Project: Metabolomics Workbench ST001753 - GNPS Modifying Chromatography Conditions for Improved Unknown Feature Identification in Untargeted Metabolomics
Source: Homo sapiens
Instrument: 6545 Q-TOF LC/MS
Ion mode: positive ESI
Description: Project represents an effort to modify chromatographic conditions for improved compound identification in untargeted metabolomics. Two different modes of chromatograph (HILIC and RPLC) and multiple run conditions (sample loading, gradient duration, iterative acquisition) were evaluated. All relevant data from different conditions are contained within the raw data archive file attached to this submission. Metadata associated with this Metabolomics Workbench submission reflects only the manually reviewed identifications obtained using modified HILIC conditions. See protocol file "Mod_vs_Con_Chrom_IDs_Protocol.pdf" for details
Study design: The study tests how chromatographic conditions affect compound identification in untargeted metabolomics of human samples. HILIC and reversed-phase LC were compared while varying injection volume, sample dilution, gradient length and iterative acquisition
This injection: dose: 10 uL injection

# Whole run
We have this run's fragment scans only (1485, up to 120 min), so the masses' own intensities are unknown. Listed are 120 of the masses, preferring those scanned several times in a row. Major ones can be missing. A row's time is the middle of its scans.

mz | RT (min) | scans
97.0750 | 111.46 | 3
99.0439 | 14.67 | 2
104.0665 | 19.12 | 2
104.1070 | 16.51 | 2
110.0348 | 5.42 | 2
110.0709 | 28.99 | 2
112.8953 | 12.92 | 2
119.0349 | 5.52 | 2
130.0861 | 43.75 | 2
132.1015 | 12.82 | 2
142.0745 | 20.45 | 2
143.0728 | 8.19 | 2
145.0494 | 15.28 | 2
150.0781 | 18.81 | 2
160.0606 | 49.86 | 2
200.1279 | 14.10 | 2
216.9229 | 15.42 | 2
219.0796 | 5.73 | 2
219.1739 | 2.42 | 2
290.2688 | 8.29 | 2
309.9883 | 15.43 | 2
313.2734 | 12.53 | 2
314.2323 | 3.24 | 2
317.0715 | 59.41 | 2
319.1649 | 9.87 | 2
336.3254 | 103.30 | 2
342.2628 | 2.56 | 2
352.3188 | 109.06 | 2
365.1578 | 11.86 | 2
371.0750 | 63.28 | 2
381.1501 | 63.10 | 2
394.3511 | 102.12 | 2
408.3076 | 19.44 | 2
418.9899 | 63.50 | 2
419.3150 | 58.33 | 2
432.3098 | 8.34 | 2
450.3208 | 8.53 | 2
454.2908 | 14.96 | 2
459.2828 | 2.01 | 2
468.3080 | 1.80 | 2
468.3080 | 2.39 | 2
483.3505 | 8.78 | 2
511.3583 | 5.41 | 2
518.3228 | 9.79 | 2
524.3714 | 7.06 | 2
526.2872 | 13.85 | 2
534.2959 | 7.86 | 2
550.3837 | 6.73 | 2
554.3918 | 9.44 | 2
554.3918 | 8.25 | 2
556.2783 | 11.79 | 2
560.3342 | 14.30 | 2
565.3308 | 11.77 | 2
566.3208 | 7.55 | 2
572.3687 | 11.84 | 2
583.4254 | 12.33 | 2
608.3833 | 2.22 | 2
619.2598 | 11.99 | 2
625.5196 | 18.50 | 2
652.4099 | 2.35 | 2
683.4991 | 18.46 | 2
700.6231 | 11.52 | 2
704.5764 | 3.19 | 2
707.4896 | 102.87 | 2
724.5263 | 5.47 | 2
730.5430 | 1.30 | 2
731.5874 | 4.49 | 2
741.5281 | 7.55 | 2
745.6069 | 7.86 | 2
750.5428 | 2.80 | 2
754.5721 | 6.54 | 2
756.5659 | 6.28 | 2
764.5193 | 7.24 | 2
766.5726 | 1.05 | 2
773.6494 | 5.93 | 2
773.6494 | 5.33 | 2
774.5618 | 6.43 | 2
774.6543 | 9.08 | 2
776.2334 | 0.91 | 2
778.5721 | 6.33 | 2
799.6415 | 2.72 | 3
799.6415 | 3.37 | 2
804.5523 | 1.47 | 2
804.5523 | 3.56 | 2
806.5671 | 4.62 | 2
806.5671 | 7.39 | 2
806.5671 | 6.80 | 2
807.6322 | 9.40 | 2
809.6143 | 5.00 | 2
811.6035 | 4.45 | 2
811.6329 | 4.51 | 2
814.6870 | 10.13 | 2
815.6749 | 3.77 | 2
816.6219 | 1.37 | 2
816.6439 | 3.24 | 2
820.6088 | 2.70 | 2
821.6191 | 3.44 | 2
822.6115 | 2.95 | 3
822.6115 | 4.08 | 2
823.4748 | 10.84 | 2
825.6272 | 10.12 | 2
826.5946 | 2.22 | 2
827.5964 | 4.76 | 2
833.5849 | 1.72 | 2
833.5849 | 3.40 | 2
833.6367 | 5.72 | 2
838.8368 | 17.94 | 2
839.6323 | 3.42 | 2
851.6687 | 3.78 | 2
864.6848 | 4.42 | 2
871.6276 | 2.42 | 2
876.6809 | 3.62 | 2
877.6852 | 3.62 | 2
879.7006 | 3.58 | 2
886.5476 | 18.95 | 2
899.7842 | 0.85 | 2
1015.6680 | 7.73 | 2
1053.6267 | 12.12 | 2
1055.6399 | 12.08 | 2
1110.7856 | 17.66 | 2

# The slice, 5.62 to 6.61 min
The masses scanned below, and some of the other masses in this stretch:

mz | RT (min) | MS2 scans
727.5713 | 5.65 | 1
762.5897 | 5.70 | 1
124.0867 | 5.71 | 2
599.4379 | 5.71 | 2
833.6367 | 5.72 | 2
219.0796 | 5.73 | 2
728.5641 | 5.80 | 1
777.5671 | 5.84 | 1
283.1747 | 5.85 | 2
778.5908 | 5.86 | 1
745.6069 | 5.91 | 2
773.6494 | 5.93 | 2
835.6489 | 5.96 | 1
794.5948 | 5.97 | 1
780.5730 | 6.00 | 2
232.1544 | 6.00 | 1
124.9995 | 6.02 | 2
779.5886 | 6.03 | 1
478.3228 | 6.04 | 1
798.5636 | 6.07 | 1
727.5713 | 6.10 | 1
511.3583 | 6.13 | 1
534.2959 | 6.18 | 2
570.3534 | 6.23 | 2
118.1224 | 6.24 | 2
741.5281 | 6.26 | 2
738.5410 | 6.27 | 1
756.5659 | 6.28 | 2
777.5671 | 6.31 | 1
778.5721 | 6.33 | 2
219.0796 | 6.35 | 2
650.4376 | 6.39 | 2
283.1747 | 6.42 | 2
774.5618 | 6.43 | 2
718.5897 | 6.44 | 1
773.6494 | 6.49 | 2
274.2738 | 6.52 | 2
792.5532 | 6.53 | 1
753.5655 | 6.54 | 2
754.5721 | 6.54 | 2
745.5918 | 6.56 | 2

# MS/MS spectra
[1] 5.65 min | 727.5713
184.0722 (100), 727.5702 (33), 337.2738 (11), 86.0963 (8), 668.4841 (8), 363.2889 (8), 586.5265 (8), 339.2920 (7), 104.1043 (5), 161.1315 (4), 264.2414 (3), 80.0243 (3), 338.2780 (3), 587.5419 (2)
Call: Lipid: SM 36:3;O2 (C41H79N2O6P, [M+H]+).
Fragment ions: m/z 86.0963 C5H12N+; m/z 184.0722 C5H15NO4P+; m/z 337.2738 C21H37O3+; m/z 363.2889 C23H39O3+; m/z 727.5702 C41H80N2O6P+ (precursor)

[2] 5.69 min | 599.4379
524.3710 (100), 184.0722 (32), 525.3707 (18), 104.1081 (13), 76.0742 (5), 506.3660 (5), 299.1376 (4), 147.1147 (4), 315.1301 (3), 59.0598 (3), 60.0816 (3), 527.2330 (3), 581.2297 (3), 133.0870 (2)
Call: Best ion formula, uncertain: C29H64N2O8P+.
Candidates for C29H60NO8P [M+NH4]+, with the chance of each: CCCCCCCCCCCCCCCCOCC(COP(=O)([O-])OCC[N+](C)(C)C)OCCCCC(=O)O, p=0.13; CCCCCCCCCCCCCCCCC(O)C(COP(=O)([O-])OCC[N+](C)(C)C)OCCCCC(=O)O, p=0.05; not listed, p=0.82
Fragment ions: m/z 184.0722 C5H15NO4P+; m/z 524.3710 C26H55NO7P+ (C3H9NO lost)

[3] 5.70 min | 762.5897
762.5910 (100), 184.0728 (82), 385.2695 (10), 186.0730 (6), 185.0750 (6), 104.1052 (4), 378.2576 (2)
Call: Likely the lipid PC 34:1 (C42H82NO8P, [M+H]+). The selected precursor is its M+2 isotope peak.

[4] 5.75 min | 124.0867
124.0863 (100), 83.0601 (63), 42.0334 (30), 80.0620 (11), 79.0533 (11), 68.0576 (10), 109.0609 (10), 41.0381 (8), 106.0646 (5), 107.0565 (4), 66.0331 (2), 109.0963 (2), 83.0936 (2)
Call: Composition C6H10N3+; not identified further.
Fragment ions: m/z 41.0381 C3H5+ (C3H5N3 lost); m/z 42.0334 C2H4N+ (C4H6N2 lost); m/z 83.0601 C4H7N2+ (C2H3N lost); m/z 124.0863 C6H10N3+ (precursor)

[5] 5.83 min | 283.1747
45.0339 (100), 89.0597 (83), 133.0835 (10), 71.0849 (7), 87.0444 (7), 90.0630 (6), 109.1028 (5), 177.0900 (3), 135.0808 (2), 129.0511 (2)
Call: Hexaethylene glycol, OCCOCCOCCOCCOCCOCCO or a close isomer (C12H26O7, [M+H]+). Class: Organooxygen compounds.
Candidates for C12H26O7 [M+H]+, with the chance of each: Hexaethylene glycol, OCCOCCOCCOCCOCCOCCO, p=0.48; not listed, p=0.52
Fragment ions: m/z 45.0339 C2H5O+; m/z 71.0849 C5H11+; m/z 87.0444 C4H7O2+; m/z 89.0597 C4H9O2+

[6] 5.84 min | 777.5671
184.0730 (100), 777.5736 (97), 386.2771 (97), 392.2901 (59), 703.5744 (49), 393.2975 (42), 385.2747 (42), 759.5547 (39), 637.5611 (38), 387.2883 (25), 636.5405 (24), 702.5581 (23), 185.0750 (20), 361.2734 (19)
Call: Neutral losses: H2O to 759.5547.

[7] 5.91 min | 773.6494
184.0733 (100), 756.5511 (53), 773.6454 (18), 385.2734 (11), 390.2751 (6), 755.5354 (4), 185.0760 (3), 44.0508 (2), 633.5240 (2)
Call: Lipid: SM 39:1;O2 (C44H89N2O6P, [M+H]+).
Fragment ions: m/z 184.0733 C5H15NO4P+; m/z 385.2734 C25H37O3+; m/z 390.2751 C20H41NO4P+; m/z 773.6454 C44H90N2O6P+ (precursor)

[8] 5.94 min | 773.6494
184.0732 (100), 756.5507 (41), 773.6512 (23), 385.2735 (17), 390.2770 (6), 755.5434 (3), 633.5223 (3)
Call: sphingomyelin; SM 39:1;O2; C44H89N2O6P; [M+H]+.
Fragment ions: m/z 184.0732 C5H15NO4P+; m/z 385.2735 C25H37O3+; m/z 773.6512 C44H90N2O6P+ (precursor)

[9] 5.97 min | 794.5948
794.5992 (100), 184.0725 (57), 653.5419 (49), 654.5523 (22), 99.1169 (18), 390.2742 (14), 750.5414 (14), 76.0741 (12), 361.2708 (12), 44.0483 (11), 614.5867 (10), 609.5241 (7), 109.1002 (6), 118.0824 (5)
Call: Low-mass fragments fit 109.1002 C8H13+, 99.1169 C7H15+.

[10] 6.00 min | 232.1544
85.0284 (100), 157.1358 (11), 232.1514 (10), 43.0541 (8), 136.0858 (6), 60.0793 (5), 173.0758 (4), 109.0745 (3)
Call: Best ion formula, uncertain: C11H22NO4+. This spectrum alone may not be enough to confirm it.
Fragment ions: m/z 43.0541 C3H7+; m/z 85.0284 C4H5O2+; m/z 232.1514 C11H22NO4+ (precursor)

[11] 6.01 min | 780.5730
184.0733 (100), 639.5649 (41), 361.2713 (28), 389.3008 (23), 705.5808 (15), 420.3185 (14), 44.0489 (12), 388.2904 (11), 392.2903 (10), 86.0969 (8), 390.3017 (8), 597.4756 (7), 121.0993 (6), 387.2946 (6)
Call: Low-mass fragments fit 86.0969 C5H12N+, 44.0489 C2H6N+.

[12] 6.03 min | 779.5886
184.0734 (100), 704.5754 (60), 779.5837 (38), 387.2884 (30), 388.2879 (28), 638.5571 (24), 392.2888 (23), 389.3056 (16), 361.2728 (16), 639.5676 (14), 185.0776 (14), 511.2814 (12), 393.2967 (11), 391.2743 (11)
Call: No annotation.

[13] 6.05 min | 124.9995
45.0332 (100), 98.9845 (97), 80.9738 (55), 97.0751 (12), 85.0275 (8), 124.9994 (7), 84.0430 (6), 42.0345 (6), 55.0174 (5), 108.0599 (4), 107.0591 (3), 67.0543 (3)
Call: Ion C2H6O4P+, likely [M+H]+ of C2H5O4P; structure open.
Candidates, with the chance of each: O=P1(O)OCCO1 as [M+H]+, p=0.39; 2-Hydroxyethyl phosphate, O=P(O)(O)OCCO as [M+H-H2O]+, p=0.08; not listed, p=0.53
Fragment ions: m/z 45.0332 C2H5O+ (HPO3 lost); m/z 80.9738 H2O3P+ (C2H4O lost); m/z 98.9845 H4O4P+ (C2H2 lost); m/z 124.9994 C2H6O4P+ (precursor)

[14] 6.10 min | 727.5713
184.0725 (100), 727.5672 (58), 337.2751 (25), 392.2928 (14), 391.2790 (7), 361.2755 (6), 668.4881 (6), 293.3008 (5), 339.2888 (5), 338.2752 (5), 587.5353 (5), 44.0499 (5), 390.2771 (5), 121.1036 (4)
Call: sphingomyelin; SM 36:3;O2; C41H79N2O6P; [M+H]+.
Fragment ions: m/z 44.0499 C2H6N+; m/z 184.0725 C5H15NO4P+; m/z 339.2888 C21H39O3+; m/z 727.5672 C41H80N2O6P+ (precursor)

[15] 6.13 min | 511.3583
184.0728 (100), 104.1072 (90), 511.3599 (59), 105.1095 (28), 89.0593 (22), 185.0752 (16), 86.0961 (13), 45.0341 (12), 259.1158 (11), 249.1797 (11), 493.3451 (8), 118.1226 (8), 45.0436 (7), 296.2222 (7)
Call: Low-mass fragments fit 118.1226 C6H16NO+, 104.1072 C5H14NO+, 89.0593 C4H9O2+, 86.0961 C5H12N+, 45.0341 C2H5O+.

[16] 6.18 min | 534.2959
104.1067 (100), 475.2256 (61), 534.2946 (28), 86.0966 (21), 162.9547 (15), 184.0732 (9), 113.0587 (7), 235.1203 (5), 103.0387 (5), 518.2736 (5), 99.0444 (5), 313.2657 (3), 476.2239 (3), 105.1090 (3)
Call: Likely the lipid LPC 16:0 (C24H50NO7P, [M+K]+).
Fragment ions: m/z 86.0966 C5H12N+; m/z 99.0444 C5H7O2+; m/z 103.0387 C4H7O3+; m/z 104.1067 C5H14NO+; m/z 113.0587 C6H9O2+; m/z 162.9547 C2H5KO4P+; m/z 534.2946 C24H50KNO7P+ (precursor)

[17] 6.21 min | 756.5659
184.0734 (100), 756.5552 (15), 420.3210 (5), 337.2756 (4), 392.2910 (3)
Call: Ranked ion formulas (unconfirmed): C46H79NO5P+, score 0.08.

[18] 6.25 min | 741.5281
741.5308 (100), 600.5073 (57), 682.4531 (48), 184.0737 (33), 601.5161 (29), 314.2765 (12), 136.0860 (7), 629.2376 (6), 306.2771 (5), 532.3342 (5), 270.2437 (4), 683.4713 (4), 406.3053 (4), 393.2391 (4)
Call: Neutral losses: C3H9N to 682.4531, C2H8NO4P to 600.5073. Low-mass fragments fit 136.0860 C7H10N3+.

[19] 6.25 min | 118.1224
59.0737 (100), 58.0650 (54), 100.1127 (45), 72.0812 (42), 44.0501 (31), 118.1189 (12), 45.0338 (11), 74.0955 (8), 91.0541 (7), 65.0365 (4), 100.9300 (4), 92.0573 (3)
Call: Likely N,N-Diethylethanolamine, CCN(CC)CCO (C6H15NO, [M+H]+). Class: Organonitrogen compounds.
Candidates for C6H15NO [M+H]+, with the chance of each: N,N-Diethylethanolamine, CCN(CC)CCO, p=0.80; not listed, p=0.20
Fragment ions: m/z 44.0501 C2H6N+ (C4H10O lost); m/z 45.0338 C2H5O+ (C4H11N lost); m/z 58.0650 C3H8N+ (C3H8O lost); m/z 72.0812 C4H10N+ (C2H6O lost); m/z 74.0955 C4H12N+ (C2H4O lost); m/z 100.1127 C6H14N+ (H2O lost)

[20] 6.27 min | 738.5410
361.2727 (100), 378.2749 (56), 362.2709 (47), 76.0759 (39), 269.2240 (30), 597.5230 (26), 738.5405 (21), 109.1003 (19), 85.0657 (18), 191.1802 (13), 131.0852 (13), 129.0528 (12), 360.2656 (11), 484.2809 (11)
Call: Ion C42H77NO7P+, likely [M+H]+ of C42H76NO7P; structure open. Class: Glycerophospholipids.
Fragment ions: m/z 76.0759 C3H10NO+; m/z 85.0657 C5H9O+; m/z 109.1003 C8H13+; m/z 131.0852 C10H11+; m/z 191.1802 C14H23+; m/z 360.2656 C19H39NO3P+; m/z 361.2727 C23H37O3+; m/z 378.2749 C19H41NO4P+; m/z 484.2809 C25H43NO6P+; m/z 597.5230 C40H69O3+; m/z 738.5405 C42H77NO7P+ (precursor)

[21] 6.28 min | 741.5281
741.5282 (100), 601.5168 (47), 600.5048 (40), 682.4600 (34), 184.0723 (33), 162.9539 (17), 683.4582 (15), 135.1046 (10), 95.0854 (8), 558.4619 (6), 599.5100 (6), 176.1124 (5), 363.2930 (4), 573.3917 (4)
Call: Low-mass fragments fit 95.0854 C7H11+.

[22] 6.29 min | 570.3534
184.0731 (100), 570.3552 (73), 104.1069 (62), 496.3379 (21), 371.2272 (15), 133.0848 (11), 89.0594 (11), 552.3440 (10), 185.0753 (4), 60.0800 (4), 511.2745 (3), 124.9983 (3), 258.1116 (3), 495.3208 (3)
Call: Lipid: LPC 22:5 (C30H52NO7P, [M+H]+).
Fragment ions: m/z 104.1069 C5H14NO+; m/z 184.0731 C5H15NO4P+; m/z 552.3440 C30H51NO6P+ (H2O lost); m/z 570.3552 C30H53NO7P+ (precursor)

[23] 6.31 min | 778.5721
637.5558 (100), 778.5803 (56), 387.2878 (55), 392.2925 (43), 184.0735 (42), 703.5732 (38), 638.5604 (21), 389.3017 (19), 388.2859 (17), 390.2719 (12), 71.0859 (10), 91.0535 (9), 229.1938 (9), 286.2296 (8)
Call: Neutral losses: C2H8NO4P to 637.5558. Low-mass fragments fit 91.0535 C7H7+, 71.0859 C5H11+.

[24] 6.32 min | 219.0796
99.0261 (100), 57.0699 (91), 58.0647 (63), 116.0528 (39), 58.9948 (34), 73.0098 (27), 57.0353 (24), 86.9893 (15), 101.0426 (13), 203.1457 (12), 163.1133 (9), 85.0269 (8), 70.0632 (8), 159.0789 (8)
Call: Ion C8H15N2O3S+, likely [M+H]+ of C8H14N2O3S; structure open.
Candidates for C8H14N2O3S [M+H]+, with the chance of each: CCCC1OCSC1=NOC(=O)NC, p=0.11; CC1(C)NC(C(=O)NCC(=O)O)CS1 (in silico), p=0.09; C=CCNC(CS)C(=O)NCC(=O)O (in silico), p=0.04; not listed, p=0.76
Fragment ions: m/z 57.0699 C4H9+; m/z 58.0647 C3H8N+; m/z 58.9948 C2H3S+; m/z 73.0098 C3H5S+; m/z 86.9893 C3H3OS+; m/z 99.0261 C5H7S+; m/z 101.0426 C5H9S+; m/z 116.0528 C5H10NS+

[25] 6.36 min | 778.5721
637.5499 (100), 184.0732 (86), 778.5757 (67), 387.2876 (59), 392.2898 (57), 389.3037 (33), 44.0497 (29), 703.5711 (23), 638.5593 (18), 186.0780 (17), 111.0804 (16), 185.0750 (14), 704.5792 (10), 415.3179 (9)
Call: Composition C45H81NO7P+; not identified further. Class: Glycerophospholipids.
Fragment ions: m/z 44.0497 C2H6N+; m/z 111.0804 C7H11O+; m/z 184.0732 C5H15NO4P+; m/z 387.2876 C25H39O3+; m/z 389.3037 C25H41O3+; m/z 392.2898 C20H43NO4P+; m/z 415.3179 C27H43O3+; m/z 638.5593 C39H77NO3P+; m/z 778.5757 C45H81NO7P+ (precursor)

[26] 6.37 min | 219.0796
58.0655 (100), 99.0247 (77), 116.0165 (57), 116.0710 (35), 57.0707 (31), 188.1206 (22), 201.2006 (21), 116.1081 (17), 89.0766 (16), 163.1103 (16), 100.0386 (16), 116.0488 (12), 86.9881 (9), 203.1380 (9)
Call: Best ion formula, uncertain: C8H15N2O3S+.
Fragment ions: m/z 57.0707 C4H9+; m/z 58.0655 C3H8N+; m/z 100.0386 C4H6NO2+; m/z 116.0165 C4H6NOS+; m/z 116.0488 C8H6N+; m/z 116.0710 C5H10NO2+

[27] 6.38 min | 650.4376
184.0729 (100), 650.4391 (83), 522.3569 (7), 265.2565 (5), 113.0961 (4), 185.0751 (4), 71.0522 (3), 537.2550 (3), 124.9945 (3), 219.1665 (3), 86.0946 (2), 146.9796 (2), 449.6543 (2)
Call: Ion C33H65NO9P+, likely [M+H]+ of C33H64NO9P; structure open. Class: Glycerophospholipids.
Fragment ions: m/z 184.0729 C5H15NO4P+; m/z 522.3569 C26H53NO7P+; m/z 650.4391 C33H65NO9P+ (precursor)

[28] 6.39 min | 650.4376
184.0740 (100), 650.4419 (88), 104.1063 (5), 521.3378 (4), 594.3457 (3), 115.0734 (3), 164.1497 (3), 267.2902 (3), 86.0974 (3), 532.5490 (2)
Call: Composition C33H65NO9P+; not identified further. Class: Glycerophospholipids.
Fragment ions: m/z 104.1063 C5H14NO+; m/z 184.0740 C5H15NO4P+; m/z 650.4419 C33H65NO9P+ (precursor)

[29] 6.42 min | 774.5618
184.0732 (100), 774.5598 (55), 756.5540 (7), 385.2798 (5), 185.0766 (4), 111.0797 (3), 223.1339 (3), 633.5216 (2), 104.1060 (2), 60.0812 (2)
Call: Likely the lipid PC 34:2;O (C42H80NO9P, [M+H]+).
Fragment ions: m/z 184.0732 C5H15NO4P+; m/z 756.5540 C42H79NO8P+ (H2O lost); m/z 774.5598 C42H81NO9P+ (precursor)

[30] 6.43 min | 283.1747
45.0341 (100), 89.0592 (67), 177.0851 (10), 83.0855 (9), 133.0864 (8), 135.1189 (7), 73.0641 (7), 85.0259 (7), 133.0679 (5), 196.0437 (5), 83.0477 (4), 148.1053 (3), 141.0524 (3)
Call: Hexaethylene glycol, OCCOCCOCCOCCOCCOCCO or a close isomer (C12H26O7, [M+H]+). Class: Organooxygen compounds.
Candidates for C12H26O7 [M+H]+, with the chance of each: Hexaethylene glycol, OCCOCCOCCOCCOCCOCCO, p=0.47; not listed, p=0.53
Fragment ions: m/z 45.0341 C2H5O+; m/z 73.0641 C4H9O+; m/z 83.0855 C6H11+; m/z 89.0592 C4H9O2+; m/z 133.0864 C6H13O3+

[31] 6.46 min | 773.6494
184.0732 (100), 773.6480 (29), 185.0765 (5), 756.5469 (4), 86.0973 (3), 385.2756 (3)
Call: sphingomyelin; SM 39:1;O2; C44H89N2O6P; [M+H]+. Sum composition; the individual chains are not resolved.
Fragment ions: m/z 184.0732 C5H15NO4P+; m/z 773.6480 C44H90N2O6P+ (precursor)

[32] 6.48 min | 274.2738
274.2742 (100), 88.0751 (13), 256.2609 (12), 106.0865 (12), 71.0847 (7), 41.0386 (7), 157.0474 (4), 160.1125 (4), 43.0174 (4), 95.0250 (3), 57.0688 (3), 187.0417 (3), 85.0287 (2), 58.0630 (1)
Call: [M+H]+ of C16H35NO2; a weak lead is Lauryldiethanolamine, CCCCCCCCCCCCN(CCO)CCO or something close to it.
Candidates, with the chance of each: Lauryldiethanolamine, CCCCCCCCCCCCN(CCO)CCO as [M+H]+, p=0.39; Palmitic acid, CCCCCCCCCCCCCCCC(=O)O as [M+NH4]+, p=0.34; not listed, p=0.27
Fragment ions: m/z 41.0386 C3H5+; m/z 43.0174 C2H3O+; m/z 71.0847 C5H11+; m/z 88.0751 C4H10NO+; m/z 106.0865 C4H12NO2+; m/z 274.2742 C16H36NO2+ (precursor)

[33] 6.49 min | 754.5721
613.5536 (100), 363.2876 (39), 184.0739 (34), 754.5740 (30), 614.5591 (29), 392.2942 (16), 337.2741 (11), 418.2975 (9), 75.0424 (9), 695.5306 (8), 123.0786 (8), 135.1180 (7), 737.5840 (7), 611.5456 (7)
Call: Composition C43H81NO7P+; not identified further. Class: Glycerophospholipids.
Fragment ions: m/z 184.0739 C5H15NO4P+; m/z 337.2741 C21H37O3+; m/z 363.2876 C23H39O3+; m/z 392.2942 C27H38NO+; m/z 613.5536 C41H73O3+; m/z 754.5740 C43H81NO7P+ (precursor)

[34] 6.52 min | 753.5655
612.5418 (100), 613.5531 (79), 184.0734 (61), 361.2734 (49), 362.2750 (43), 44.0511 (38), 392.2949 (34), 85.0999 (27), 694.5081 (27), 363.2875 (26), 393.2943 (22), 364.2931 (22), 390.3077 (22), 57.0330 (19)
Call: Low-mass fragments fit 57.0330 C3H5O+.

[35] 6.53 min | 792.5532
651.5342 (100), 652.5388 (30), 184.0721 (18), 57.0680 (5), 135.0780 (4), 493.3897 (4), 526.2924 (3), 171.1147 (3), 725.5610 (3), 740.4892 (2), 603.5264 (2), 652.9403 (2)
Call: Composition C45H79NO8P+; not identified further. Class: Glycerophospholipids.
Fragment ions: m/z 184.0721 C5H15NO4P+; m/z 651.5342 C43H71O4+

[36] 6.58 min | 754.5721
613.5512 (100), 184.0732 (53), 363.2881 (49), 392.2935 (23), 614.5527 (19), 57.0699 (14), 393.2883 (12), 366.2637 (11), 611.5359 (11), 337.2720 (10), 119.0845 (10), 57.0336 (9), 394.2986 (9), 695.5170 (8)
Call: Composition C43H81NO7P+; not identified further. Class: Glycerophospholipids.
Fragment ions: m/z 57.0336 C3H5O+; m/z 57.0699 C4H9+; m/z 119.0845 C9H11+; m/z 184.0732 C5H15NO4P+; m/z 337.2720 C21H37O3+; m/z 363.2881 C23H39O3+; m/z 366.2637 C21H36NO4+; m/z 393.2883 C23H39NO4+•; m/z 611.5359 C41H71O3+; m/z 613.5512 C41H73O3+

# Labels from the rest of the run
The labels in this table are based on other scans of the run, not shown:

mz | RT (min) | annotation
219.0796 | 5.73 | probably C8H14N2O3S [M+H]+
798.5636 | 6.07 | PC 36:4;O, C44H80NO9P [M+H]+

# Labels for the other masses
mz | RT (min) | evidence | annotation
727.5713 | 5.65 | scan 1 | SM 36:3;O2, C41H79N2O6P [M+H]+
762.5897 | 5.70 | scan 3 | perhaps an isotope peak of C42H83NO8P+
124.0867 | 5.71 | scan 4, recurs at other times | C6H10N3+ (perhaps background, or a peak's tail)
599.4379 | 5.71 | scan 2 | tentatively C29H64N2O8P+
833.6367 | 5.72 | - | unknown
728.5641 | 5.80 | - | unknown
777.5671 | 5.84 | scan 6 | unknown
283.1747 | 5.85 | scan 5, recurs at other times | Hexaethylene glycol or an isomer, C12H26O7 [M+H]+, usually a lab contaminant (perhaps background, or a peak's tail)
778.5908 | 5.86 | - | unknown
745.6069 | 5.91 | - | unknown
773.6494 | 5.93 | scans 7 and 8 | SM 39:1;O2, C44H89N2O6P [M+H]+
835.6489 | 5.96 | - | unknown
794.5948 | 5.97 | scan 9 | unknown
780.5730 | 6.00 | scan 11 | unknown
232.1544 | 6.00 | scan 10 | tentatively C11H22NO4+
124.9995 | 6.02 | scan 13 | probably C2H5O4P [M+H]+
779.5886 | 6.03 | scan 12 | unknown
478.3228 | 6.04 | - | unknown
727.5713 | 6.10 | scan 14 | SM 36:3;O2, C41H79N2O6P [M+H]+
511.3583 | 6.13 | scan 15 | unknown
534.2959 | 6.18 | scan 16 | likely LPC 16:0, C24H50NO7P [M+K]+
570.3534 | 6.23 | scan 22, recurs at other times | LPC 22:5, C30H52NO7P [M+H]+ (perhaps background, or a peak's tail)
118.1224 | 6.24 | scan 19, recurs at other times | likely N,N-Diethylethanolamine, C6H15NO [M+H]+, usually a lab contaminant (perhaps background, or a peak's tail)
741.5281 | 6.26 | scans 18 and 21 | unknown
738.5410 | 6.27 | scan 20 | probably C42H76NO7P [M+H]+
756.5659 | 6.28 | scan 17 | unknown
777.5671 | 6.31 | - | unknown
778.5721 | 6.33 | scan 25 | C45H81NO7P+
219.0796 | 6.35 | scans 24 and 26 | probably C8H14N2O3S [M+H]+
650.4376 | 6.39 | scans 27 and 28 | probably C33H64NO9P [M+H]+
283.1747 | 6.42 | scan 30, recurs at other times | Hexaethylene glycol or an isomer, C12H26O7 [M+H]+, usually a lab contaminant (perhaps background, or a peak's tail)
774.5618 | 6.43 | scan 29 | likely PC 34:2;O, C42H80NO9P [M+H]+
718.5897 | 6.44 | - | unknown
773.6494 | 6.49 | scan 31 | SM 39:1;O2, C44H89N2O6P [M+H]+
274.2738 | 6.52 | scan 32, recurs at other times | tentatively Lauryldiethanolamine or an isomer, C16H35NO2 [M+H]+, usually a lab contaminant (perhaps background, or a peak's tail)
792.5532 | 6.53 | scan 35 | C45H79NO8P+
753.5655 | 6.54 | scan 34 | unknown
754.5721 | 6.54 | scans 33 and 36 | C43H81NO7P+
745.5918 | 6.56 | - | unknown